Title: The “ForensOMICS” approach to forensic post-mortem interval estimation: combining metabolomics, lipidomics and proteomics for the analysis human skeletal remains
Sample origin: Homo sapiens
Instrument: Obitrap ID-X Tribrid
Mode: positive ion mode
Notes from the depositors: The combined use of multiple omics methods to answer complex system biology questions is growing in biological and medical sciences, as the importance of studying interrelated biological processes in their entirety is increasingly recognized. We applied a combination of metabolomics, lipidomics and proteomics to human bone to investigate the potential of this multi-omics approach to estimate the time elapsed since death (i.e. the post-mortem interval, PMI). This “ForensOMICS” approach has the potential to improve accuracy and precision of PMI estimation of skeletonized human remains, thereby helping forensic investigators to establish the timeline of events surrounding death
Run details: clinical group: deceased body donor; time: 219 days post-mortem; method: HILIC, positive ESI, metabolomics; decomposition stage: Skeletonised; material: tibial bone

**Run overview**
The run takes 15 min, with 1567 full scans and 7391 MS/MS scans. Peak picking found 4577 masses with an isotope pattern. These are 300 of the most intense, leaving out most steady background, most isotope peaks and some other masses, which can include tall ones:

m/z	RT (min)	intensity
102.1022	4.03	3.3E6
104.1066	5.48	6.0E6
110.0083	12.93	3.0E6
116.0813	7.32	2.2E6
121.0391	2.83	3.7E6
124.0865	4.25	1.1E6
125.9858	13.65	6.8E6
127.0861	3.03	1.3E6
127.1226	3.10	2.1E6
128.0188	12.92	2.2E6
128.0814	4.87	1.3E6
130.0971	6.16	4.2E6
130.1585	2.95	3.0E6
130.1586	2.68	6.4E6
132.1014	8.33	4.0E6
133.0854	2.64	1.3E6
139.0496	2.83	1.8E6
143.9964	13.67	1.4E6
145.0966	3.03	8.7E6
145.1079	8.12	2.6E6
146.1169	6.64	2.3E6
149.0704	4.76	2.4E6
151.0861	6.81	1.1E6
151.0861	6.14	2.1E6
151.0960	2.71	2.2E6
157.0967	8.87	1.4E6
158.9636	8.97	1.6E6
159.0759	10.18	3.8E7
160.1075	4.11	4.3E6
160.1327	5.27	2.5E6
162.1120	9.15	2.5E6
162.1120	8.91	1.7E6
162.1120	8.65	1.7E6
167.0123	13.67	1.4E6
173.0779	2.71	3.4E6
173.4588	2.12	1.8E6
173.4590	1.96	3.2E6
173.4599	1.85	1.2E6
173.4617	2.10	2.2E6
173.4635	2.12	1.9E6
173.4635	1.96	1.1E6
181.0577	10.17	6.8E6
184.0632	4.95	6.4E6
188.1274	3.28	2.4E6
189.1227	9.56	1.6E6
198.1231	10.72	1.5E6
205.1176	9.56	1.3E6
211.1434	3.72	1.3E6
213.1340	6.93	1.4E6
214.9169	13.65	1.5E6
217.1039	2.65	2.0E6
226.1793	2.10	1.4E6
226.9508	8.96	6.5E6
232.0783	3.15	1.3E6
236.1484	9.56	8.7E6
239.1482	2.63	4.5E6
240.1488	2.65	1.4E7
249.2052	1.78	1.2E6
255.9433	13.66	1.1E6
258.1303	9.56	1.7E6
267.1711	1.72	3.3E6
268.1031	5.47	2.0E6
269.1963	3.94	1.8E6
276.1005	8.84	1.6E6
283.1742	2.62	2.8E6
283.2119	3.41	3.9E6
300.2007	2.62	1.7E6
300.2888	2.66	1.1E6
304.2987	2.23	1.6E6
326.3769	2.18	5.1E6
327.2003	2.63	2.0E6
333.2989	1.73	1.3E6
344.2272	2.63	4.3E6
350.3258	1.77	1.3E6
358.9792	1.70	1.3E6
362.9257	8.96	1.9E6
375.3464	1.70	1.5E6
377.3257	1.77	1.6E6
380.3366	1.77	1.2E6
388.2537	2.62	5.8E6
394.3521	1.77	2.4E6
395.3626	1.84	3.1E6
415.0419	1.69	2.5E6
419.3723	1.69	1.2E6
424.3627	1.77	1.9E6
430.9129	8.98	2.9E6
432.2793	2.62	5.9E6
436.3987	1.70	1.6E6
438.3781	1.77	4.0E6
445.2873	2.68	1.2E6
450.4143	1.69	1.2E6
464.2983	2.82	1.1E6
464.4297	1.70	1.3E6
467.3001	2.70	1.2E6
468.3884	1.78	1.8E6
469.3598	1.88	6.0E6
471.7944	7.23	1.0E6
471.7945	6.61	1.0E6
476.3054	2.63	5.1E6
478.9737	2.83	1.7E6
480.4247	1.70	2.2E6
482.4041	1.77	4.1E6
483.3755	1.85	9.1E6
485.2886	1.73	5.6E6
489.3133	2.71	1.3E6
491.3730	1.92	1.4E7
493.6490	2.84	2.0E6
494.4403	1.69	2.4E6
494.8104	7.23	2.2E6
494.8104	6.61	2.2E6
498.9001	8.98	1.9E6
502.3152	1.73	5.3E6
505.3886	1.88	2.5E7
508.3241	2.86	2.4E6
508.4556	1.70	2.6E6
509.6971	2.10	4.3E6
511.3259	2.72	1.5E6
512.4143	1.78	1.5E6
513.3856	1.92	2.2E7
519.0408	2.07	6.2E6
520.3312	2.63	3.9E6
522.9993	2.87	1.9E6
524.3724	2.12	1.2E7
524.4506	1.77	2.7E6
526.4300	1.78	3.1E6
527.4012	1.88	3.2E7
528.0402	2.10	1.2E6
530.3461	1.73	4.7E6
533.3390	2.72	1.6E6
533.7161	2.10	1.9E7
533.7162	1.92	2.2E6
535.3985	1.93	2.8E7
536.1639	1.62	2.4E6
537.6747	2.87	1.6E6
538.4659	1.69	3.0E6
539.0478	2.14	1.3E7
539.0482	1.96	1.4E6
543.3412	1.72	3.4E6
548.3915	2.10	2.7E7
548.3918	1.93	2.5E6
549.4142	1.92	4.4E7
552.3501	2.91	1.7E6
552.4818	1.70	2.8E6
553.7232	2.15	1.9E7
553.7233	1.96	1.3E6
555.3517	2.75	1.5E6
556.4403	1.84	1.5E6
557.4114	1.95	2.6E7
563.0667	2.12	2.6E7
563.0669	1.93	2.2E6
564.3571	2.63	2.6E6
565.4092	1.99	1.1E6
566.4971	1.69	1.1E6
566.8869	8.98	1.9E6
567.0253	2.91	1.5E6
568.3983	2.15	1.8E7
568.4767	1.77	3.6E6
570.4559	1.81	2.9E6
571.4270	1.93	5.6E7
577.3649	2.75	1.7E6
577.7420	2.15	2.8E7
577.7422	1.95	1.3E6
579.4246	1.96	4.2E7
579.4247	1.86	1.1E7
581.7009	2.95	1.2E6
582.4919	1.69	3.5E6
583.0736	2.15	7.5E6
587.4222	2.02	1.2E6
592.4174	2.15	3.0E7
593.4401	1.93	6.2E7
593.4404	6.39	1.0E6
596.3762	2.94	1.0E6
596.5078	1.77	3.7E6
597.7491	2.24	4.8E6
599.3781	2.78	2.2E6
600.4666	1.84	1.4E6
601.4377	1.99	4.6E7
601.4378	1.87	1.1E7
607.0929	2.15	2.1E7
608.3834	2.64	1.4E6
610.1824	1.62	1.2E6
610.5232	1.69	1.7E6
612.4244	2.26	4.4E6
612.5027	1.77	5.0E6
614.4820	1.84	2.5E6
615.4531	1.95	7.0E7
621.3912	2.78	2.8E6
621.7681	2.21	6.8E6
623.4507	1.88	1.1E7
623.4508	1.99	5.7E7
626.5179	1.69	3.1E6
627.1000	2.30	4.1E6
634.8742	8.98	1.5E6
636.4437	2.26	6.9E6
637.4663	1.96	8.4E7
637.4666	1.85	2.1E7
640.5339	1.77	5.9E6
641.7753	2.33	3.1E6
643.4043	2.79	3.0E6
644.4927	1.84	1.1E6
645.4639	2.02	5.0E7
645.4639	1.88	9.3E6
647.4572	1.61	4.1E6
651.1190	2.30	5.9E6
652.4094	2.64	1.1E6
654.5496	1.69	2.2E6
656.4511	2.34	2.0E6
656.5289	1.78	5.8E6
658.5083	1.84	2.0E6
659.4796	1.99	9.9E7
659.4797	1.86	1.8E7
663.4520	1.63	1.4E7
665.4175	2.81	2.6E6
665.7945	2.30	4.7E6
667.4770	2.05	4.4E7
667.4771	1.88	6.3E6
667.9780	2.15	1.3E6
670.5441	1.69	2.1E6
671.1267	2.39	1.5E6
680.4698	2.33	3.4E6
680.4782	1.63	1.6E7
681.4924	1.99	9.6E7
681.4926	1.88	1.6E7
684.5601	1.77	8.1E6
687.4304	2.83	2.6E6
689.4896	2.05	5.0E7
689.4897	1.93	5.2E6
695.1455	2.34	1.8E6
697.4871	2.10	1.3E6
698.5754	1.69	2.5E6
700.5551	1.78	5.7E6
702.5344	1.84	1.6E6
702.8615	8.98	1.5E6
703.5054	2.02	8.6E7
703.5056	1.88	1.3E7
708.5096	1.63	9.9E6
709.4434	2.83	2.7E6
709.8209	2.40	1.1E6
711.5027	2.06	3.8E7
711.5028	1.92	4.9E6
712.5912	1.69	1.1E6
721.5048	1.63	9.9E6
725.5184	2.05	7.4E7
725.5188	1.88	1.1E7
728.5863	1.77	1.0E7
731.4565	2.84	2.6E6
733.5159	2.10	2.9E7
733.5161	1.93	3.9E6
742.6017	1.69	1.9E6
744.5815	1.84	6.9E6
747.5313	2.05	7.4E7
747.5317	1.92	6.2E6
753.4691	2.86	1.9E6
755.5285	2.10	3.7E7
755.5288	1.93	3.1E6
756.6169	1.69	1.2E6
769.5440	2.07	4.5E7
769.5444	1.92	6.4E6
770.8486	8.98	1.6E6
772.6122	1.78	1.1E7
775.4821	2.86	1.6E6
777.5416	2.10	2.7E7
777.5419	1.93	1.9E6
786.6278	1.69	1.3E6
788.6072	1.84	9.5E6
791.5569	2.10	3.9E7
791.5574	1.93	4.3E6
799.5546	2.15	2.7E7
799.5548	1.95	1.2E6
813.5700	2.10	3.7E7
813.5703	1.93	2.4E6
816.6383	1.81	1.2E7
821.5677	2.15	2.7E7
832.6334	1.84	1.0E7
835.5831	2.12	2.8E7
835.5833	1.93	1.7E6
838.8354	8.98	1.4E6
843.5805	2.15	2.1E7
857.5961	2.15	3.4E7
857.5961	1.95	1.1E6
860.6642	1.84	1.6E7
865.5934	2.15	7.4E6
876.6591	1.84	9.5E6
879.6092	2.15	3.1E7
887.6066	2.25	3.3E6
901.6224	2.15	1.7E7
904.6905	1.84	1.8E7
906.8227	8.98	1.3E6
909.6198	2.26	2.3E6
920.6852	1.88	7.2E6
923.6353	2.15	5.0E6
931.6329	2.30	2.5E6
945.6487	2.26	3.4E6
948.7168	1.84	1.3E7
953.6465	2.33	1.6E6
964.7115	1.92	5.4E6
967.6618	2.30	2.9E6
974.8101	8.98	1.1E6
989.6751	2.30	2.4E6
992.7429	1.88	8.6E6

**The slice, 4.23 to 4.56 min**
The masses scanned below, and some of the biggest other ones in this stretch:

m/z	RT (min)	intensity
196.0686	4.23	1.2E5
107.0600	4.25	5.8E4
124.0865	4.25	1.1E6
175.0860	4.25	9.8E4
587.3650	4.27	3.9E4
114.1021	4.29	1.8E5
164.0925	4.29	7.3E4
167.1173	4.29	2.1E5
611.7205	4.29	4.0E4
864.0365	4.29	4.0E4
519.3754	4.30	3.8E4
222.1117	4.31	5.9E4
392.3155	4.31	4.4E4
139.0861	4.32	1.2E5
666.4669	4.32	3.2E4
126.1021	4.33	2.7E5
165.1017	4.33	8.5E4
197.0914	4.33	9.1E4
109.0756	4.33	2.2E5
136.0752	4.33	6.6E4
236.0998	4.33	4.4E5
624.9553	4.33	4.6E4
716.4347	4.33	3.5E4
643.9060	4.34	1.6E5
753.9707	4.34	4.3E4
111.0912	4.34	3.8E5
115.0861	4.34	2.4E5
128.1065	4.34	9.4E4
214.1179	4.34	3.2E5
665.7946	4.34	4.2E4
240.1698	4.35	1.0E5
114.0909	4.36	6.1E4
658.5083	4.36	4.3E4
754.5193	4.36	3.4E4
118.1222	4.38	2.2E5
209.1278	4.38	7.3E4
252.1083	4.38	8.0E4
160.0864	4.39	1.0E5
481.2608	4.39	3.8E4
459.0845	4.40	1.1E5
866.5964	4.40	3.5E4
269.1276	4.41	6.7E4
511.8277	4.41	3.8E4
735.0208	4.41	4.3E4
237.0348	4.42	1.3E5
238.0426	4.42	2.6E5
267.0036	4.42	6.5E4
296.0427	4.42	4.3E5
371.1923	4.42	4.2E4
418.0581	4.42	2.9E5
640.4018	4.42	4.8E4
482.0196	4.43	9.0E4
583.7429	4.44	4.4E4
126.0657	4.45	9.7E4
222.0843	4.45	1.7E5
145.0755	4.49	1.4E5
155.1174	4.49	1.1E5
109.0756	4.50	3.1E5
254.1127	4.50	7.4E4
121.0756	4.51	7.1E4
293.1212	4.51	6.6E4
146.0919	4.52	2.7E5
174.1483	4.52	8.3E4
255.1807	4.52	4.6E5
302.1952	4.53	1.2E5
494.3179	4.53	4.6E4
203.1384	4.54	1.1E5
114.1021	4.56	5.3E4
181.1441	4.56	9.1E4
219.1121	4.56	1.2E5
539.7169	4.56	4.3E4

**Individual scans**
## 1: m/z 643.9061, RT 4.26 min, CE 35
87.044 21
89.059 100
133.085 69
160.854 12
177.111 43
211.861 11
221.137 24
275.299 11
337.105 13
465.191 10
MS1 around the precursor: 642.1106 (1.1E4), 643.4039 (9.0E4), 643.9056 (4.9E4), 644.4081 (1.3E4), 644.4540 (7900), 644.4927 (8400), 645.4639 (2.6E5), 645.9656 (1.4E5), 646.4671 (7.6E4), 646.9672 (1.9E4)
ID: Formula: undetermined. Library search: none. The spectrum may be mixed.

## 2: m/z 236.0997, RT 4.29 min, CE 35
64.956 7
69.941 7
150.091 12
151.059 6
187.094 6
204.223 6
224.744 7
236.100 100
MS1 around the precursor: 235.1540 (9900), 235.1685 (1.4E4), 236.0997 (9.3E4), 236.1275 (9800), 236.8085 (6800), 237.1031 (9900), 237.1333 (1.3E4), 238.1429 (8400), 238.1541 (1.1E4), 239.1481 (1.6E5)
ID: Ion formula C9H15N3NaO3+; adduct and structure open. This ion alone may not settle the call.

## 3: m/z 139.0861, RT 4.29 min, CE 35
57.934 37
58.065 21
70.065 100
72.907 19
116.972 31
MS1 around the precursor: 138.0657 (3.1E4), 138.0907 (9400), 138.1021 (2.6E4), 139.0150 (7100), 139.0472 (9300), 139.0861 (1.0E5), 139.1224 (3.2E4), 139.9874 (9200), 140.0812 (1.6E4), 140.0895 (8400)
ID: C7H11N2O+; most likely C7H10N2O as [M+H]+. No structure assigned.
Ranked candidates for C7H10N2O [M+H]+: 0.28 3-amino-5,6,7,7a-tetrahydro-1H-pyrrolizin-1-one, NC1=CC(=O)C2CCCN12; 0.09 3-imino-5,6,7,8-tetrahydropyrrolizin-1-ol, N=C1C=C(O)C2CCCN12; 0.63 not listed
Annotated peaks: 58.065 = C3H8N+; 70.065 = C4H8N+

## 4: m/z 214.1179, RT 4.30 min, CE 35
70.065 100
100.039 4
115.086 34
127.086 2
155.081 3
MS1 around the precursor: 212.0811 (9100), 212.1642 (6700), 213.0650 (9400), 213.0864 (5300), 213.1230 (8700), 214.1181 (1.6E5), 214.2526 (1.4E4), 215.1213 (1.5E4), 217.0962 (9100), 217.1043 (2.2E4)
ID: C9H16N3O3+; most likely C9H15N3O3 as [M+H]+. No structure assigned. Class: Carboxylic acids and derivatives.
Ranked candidates for C9H15N3O3 [M+H]+: 0.46 1-(2-acetamidoacetyl)pyrrolidine-2-carboxamide, CC(=O)NCC(=O)N1CCCC1C(N)=O; 0.54 not listed
Annotated peaks: 70.065 = C4H8N+; 115.086 = C5H11N2O+

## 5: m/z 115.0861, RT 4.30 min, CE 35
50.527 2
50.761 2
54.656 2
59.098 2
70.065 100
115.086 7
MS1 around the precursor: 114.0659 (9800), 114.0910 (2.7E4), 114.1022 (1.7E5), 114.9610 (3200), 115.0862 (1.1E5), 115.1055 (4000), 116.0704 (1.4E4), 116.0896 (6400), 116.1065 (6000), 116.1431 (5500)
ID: C5H11N2O+; most likely C5H10N2O as [M+H]+. No structure assigned. A better scan would help confirm this.
Ranked candidates for C5H10N2O [M+H]+: 0.10 prolinamide, NC(=O)C1CCCN1; 0.05 1,3-diazepan-2-one, O=C1NCCCCN1; 0.05 3-aminopiperidin-2-one, NC1CCCNC1=O; 0.80 not listed
Annotated peaks: 70.065 = C4H8N+; 115.086 = precursor

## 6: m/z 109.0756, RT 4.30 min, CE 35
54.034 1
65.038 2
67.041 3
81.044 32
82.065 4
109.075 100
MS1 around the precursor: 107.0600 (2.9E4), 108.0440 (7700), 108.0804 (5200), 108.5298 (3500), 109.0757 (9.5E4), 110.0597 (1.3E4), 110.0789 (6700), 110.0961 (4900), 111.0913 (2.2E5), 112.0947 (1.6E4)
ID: Ion formula C6H9N2+; adduct and structure open.
Annotated peaks: 54.034 = C3H4N+; 65.038 = C5H5+; 81.044 = C4H5N2+; 82.065 = C5H8N+; 109.075 = precursor

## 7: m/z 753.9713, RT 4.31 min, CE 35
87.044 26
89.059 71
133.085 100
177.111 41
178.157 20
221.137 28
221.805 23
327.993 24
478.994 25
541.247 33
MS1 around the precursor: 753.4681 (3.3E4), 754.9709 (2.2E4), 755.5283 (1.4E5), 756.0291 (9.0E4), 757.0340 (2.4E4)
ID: Formula: undetermined. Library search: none.

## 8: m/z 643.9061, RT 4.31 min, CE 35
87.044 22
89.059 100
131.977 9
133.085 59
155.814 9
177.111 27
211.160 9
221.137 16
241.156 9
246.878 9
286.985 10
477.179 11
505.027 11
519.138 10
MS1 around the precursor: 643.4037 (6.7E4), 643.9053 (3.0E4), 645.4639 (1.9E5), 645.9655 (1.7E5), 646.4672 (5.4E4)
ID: Formula: undetermined. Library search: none. The spectrum may be mixed.

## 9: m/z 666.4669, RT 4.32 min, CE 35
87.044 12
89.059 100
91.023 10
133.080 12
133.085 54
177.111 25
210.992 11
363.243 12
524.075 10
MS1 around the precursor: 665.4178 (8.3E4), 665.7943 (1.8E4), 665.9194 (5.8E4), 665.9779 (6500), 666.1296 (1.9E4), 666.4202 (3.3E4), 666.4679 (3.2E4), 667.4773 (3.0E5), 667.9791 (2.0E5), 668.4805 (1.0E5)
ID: Formula: undetermined. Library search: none. The spectrum may be mixed.

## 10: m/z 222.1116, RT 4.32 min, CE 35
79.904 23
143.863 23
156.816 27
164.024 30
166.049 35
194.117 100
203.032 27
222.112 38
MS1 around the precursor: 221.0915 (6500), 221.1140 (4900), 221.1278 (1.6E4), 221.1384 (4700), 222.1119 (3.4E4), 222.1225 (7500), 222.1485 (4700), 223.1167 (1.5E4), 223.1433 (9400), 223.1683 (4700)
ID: Losses from the precursor: CO to 194.117, C4H8 to 166.049. Formula: undetermined. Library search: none.

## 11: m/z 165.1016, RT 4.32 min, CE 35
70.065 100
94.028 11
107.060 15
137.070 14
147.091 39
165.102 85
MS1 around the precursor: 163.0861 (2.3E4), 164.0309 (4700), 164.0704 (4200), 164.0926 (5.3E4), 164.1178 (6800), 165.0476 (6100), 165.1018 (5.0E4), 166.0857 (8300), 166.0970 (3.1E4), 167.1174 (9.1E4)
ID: C9H13N2O+; most likely C9H12N2O as [M+H]+. No structure assigned.
Annotated peaks: 70.065 = C4H8N+; 94.028 = C5H4NO+; 107.060 = C6H7N2+; 137.070 = C7H9N2O+; 147.091 = C9H11N2+; 165.102 = precursor

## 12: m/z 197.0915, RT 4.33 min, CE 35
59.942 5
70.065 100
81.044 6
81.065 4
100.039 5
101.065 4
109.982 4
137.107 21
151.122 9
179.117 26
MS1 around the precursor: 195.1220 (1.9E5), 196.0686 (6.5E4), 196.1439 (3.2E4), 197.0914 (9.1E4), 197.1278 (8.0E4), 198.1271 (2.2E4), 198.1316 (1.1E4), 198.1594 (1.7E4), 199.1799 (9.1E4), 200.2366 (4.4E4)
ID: Tentative composition C9H13N2O3+.
Annotated peaks: 70.065 = C4H8N+; 81.044 = C4H5N2+; 100.039 = C4H6NO2+

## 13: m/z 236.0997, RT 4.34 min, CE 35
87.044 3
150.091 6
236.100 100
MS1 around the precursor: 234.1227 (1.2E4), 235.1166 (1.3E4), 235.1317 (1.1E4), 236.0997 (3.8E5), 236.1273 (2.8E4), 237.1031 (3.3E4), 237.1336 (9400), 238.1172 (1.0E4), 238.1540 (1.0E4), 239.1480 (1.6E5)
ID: Comes out with scan 4, and together they fit one molecule, C9H15N3O3, as [M+H]+ there and [M+Na]+ here. So this ion is probably C9H15N3NaO3+.
Annotated peaks: 87.044 = C4H7O2+; 150.091 = C9H12NO+; 236.100 = precursor

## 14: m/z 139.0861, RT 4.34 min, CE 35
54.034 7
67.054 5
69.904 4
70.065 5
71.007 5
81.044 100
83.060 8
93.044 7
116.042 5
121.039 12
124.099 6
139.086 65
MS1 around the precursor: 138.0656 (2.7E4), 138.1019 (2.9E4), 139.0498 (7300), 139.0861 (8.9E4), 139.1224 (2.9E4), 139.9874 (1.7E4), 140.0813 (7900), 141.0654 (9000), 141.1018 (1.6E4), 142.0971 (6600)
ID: C7H11N2O+; most likely C7H10N2O as [M+H]+. No structure assigned.
Ranked candidates for C7H10N2O [M+H]+: 0.34 4-(1H-imidazol-5-yl)butan-2-one, CC(=O)CCc1cnc[nH]1; 0.66 not listed
Annotated peaks: 54.034 = C3H4N+; 67.054 = C5H7+; 70.065 = C4H8N+; 81.044 = C4H5N2+; 83.060 = C4H7N2+; 93.044 = C5H5N2+; 139.086 = precursor

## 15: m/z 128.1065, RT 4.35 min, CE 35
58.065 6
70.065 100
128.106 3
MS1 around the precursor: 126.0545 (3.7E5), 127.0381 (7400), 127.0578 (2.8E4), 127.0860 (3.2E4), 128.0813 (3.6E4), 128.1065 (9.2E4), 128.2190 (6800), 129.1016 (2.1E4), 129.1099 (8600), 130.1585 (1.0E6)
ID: C7H14NO+; most likely C7H13NO as [M+H]+. No structure assigned.
Ranked candidates for C7H13NO [M+H]+: 0.20 1-[(2R)-Pyrrolidin-2-yl]propan-2-one, CC(=O)CC1CCCN1; 0.80 not listed
Annotated peaks: 58.065 = C3H8N+; 70.065 = C4H8N+; 128.106 = precursor

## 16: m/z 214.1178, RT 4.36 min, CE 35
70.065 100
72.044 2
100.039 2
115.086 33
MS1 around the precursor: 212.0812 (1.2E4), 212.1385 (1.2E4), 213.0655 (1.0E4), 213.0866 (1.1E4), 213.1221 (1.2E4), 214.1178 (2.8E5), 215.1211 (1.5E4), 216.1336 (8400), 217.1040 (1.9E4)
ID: C9H16N3O3+; most likely C9H15N3O3 as [M+H]+. No structure assigned. Class: Carboxylic acids and derivatives.
Ranked candidates for C9H15N3O3 [M+H]+: 0.46 1-(2-acetamidoacetyl)pyrrolidine-2-carboxamide, CC(=O)NCC(=O)N1CCCC1C(N)=O; 0.54 not listed
Annotated peaks: 70.065 = C4H8N+; 115.086 = C5H11N2O+

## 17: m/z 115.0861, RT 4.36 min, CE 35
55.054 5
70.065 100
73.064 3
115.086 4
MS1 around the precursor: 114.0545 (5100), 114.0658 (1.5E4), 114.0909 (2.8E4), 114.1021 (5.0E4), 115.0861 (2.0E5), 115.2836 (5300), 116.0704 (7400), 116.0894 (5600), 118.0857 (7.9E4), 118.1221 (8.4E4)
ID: Ion formula C5H11N2O+; adduct and structure open. Class: Carboxylic acids and derivatives. Possibly formed in the source.
Annotated peaks: 55.054 = C4H7+; 70.065 = C4H8N+; 115.086 = precursor

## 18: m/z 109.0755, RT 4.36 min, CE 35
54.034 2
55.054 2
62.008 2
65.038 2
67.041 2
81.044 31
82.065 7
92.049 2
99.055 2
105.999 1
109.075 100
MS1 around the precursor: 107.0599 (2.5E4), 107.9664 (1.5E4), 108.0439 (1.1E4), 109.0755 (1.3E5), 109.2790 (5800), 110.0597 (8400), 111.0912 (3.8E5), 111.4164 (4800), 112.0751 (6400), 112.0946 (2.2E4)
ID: Ion formula C6H9N2+; adduct and structure open.
Annotated peaks: 54.034 = C3H4N+; 55.054 = C4H7+; 65.038 = C5H5+; 81.044 = C4H5N2+; 82.065 = C5H8N+; 92.049 = C6H6N+; 109.075 = precursor

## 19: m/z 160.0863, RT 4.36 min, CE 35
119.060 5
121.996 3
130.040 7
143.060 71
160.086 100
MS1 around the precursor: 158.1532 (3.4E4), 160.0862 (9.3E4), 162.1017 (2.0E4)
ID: C9H10N3+; most likely C9H9N3 as [M+H]+. No structure assigned.
Ranked candidates for C9H9N3 [M+H]+: 0.28 4-methyl-2-quinazolinamine, Cc1nc(N)nc2ccccc12; 0.04 N'-(2-cyanophenyl)ethanimidamide, CC(N)=Nc1ccccc1C#N; 0.68 not listed
Annotated peaks: 119.060 = C7H7N2+; 130.040 = C7H4N3+; 143.060 = C9H7N2+; 160.086 = precursor

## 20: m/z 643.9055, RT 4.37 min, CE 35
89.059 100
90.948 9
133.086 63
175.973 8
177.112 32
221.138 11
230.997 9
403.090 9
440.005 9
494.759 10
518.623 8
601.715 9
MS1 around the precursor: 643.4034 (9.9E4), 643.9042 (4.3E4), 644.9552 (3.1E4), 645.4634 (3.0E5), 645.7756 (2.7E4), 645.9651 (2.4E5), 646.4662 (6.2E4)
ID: Formula: undetermined. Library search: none. The spectrum may be mixed.

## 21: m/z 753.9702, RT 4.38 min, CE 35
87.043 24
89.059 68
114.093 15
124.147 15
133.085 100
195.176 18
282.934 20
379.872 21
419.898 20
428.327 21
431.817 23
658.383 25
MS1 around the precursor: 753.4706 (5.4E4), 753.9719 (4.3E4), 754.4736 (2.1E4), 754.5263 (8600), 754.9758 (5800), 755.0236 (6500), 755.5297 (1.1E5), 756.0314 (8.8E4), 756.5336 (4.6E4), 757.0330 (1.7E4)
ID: Formula: undetermined. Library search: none. The spectrum may be mixed.

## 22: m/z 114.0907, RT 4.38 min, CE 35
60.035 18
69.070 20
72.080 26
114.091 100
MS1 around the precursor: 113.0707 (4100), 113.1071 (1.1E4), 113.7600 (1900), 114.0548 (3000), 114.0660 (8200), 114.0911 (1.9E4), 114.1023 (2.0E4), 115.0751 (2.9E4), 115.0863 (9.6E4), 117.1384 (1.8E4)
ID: Ion formula C6H12NO+; adduct and structure open.
Annotated peaks: 69.070 = C5H9+; 72.080 = C4H10N+; 114.091 = precursor

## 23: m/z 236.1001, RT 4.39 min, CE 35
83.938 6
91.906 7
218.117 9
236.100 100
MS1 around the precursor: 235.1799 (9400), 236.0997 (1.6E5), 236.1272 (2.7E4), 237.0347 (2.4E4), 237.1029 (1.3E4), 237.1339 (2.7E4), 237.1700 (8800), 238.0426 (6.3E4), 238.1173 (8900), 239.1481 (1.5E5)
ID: Comes out with scan 4, and the two masses fit one molecule, C9H15N3O3, as [M+H]+ there and [M+Na]+ here. The ion is then C9H15N3NaO3+.

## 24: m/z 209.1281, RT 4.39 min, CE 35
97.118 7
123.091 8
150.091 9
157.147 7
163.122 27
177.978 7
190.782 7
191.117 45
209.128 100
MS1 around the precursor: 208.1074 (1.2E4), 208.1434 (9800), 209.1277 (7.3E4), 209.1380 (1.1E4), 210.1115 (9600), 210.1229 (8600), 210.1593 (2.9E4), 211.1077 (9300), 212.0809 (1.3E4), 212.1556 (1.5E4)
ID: Ion formula C11H17N2O2+; adduct and structure open.
Annotated peaks: 123.091 = C7H11N2+; 150.091 = C9H12NO+; 163.122 = C10H15N2+; 191.117 = C11H15N2O+; 209.128 = precursor

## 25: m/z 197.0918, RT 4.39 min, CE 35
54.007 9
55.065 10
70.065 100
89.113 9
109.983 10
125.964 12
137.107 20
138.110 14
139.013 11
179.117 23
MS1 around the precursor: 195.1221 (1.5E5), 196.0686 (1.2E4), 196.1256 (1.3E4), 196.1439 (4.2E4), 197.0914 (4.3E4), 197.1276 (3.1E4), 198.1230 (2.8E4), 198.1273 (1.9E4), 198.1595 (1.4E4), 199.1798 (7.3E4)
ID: Tentative composition C9H13N2O3+.
Annotated peaks: 70.065 = C4H8N+; 139.013 = C5H3N2O3+

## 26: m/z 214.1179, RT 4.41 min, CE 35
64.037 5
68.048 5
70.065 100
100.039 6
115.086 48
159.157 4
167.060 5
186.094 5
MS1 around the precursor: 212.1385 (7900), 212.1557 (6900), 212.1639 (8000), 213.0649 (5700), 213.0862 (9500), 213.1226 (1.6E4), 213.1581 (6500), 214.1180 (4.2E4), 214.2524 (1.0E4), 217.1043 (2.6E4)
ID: C9H16N3O3+; most likely C9H15N3O3 as [M+H]+. No structure assigned. Class: Carboxylic acids and derivatives.
Ranked candidates for C9H15N3O3 [M+H]+: 0.46 1-(2-acetamidoacetyl)pyrrolidine-2-carboxamide, CC(=O)NCC(=O)N1CCCC1C(N)=O; 0.54 not listed
Annotated peaks: 70.065 = C4H8N+; 100.039 = C4H6NO2+; 115.086 = C5H11N2O+

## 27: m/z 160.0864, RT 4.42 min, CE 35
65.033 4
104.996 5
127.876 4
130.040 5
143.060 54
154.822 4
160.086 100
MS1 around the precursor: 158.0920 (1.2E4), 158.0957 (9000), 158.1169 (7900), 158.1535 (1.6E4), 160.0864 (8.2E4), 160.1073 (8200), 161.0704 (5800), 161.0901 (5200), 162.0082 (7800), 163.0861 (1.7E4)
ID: C9H10N3+; most likely C9H9N3 as [M+H]+. No structure assigned.
Ranked candidates for C9H9N3 [M+H]+: 0.13 4-methyl-2-quinazolinamine, Cc1nc(N)nc2ccccc12; 0.87 not listed
Annotated peaks: 130.040 = C7H4N3+; 143.060 = C9H7N2+; 160.086 = precursor

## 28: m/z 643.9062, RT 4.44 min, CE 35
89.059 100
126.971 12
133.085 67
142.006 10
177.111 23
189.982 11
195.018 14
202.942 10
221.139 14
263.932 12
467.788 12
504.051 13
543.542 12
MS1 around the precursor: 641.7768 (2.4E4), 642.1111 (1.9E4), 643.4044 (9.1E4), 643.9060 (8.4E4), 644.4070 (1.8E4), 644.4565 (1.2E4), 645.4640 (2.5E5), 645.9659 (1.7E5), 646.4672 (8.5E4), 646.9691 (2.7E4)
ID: Formula: undetermined. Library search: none. The spectrum may be mixed.

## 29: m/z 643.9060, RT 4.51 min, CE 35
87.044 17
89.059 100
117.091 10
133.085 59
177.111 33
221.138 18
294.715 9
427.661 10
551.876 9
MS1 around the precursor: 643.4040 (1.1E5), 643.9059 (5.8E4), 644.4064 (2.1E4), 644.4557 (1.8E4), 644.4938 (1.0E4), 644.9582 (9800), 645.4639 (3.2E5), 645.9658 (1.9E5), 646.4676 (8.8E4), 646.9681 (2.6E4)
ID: Formula: undetermined. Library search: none. The spectrum may be mixed.

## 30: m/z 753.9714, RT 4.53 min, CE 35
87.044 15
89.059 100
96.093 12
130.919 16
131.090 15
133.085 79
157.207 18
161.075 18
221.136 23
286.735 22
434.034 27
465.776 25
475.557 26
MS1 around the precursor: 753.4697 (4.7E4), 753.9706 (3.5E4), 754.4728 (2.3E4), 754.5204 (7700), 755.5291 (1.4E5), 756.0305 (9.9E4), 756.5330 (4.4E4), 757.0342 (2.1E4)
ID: Formula: undetermined. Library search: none. The spectrum may be mixed.

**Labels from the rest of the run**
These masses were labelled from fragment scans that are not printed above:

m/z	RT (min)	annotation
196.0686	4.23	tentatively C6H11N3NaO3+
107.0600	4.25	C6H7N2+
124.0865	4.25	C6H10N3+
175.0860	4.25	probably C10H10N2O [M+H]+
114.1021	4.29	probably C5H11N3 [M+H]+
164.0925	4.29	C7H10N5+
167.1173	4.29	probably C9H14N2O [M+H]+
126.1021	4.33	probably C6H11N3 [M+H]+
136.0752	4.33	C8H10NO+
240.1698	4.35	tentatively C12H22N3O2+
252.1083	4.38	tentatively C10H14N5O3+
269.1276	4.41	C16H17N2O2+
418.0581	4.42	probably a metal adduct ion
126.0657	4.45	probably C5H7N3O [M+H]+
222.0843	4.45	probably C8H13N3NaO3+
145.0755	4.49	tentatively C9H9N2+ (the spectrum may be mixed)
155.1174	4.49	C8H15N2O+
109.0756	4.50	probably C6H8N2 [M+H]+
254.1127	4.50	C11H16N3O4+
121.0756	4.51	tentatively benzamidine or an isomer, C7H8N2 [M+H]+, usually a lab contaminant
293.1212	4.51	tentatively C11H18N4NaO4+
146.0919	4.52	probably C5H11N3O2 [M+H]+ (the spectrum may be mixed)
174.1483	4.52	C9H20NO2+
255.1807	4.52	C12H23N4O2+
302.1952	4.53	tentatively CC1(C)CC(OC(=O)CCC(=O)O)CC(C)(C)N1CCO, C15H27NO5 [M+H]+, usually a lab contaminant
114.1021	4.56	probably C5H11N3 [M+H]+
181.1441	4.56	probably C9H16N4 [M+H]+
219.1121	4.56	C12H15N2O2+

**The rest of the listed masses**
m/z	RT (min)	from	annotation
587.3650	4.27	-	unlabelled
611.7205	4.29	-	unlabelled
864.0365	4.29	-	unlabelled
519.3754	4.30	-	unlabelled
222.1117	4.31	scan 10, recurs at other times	unlabelled (perhaps background, or a peak's tail)
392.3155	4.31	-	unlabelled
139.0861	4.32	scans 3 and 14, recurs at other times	probably C7H10N2O [M+H]+ (perhaps background, or a peak's tail)
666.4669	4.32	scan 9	unlabelled
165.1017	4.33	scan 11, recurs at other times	probably C9H12N2O [M+H]+ (perhaps background, or a peak's tail)
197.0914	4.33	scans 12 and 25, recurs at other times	tentatively C9H13N2O3+ (perhaps background, or a peak's tail)
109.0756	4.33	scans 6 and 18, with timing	probably [M+H-NH3]+ of the molecule that gives 126.1021 (C6H11N3)
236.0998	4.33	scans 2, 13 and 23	probably C9H15N3O3 [M+Na]+
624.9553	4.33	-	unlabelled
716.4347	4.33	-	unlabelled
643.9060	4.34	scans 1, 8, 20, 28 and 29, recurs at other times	unlabelled (perhaps background, or a peak's tail)
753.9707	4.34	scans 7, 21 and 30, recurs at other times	unlabelled (perhaps background, or a peak's tail)
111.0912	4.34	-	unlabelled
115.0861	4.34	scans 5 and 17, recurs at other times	probably C5H10N2O [M+H]+ (perhaps background, or a peak's tail)
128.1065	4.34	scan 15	probably C7H13NO [M+H]+
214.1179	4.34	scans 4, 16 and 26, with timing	probably [M+H]+ of the molecule that gives 236.0998 (C9H15N3O3)
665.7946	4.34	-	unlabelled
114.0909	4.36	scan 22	C6H12NO+
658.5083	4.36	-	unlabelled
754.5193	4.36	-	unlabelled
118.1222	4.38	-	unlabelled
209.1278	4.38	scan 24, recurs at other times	C11H17N2O2+ (perhaps background, or a peak's tail)
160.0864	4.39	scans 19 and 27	probably C9H9N3 [M+H]+
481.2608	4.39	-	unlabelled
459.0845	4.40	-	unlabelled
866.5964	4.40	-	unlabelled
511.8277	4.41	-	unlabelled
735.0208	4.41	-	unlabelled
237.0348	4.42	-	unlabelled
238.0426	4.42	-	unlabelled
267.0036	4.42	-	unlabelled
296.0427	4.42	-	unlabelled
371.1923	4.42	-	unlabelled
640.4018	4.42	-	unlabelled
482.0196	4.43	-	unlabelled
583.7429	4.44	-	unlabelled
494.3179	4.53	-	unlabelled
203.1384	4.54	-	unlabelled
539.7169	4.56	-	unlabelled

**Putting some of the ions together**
- At 4.33 min, 2 masses probably come from one molecule, C6H11N3: 126.1021 [M+H]+ and 109.0756 [M+H-NH3]+.
- At 4.33 min, 2 masses probably come from one molecule, C9H15N3O3: 236.0998 [M+Na]+ and 214.1179 [M+H]+.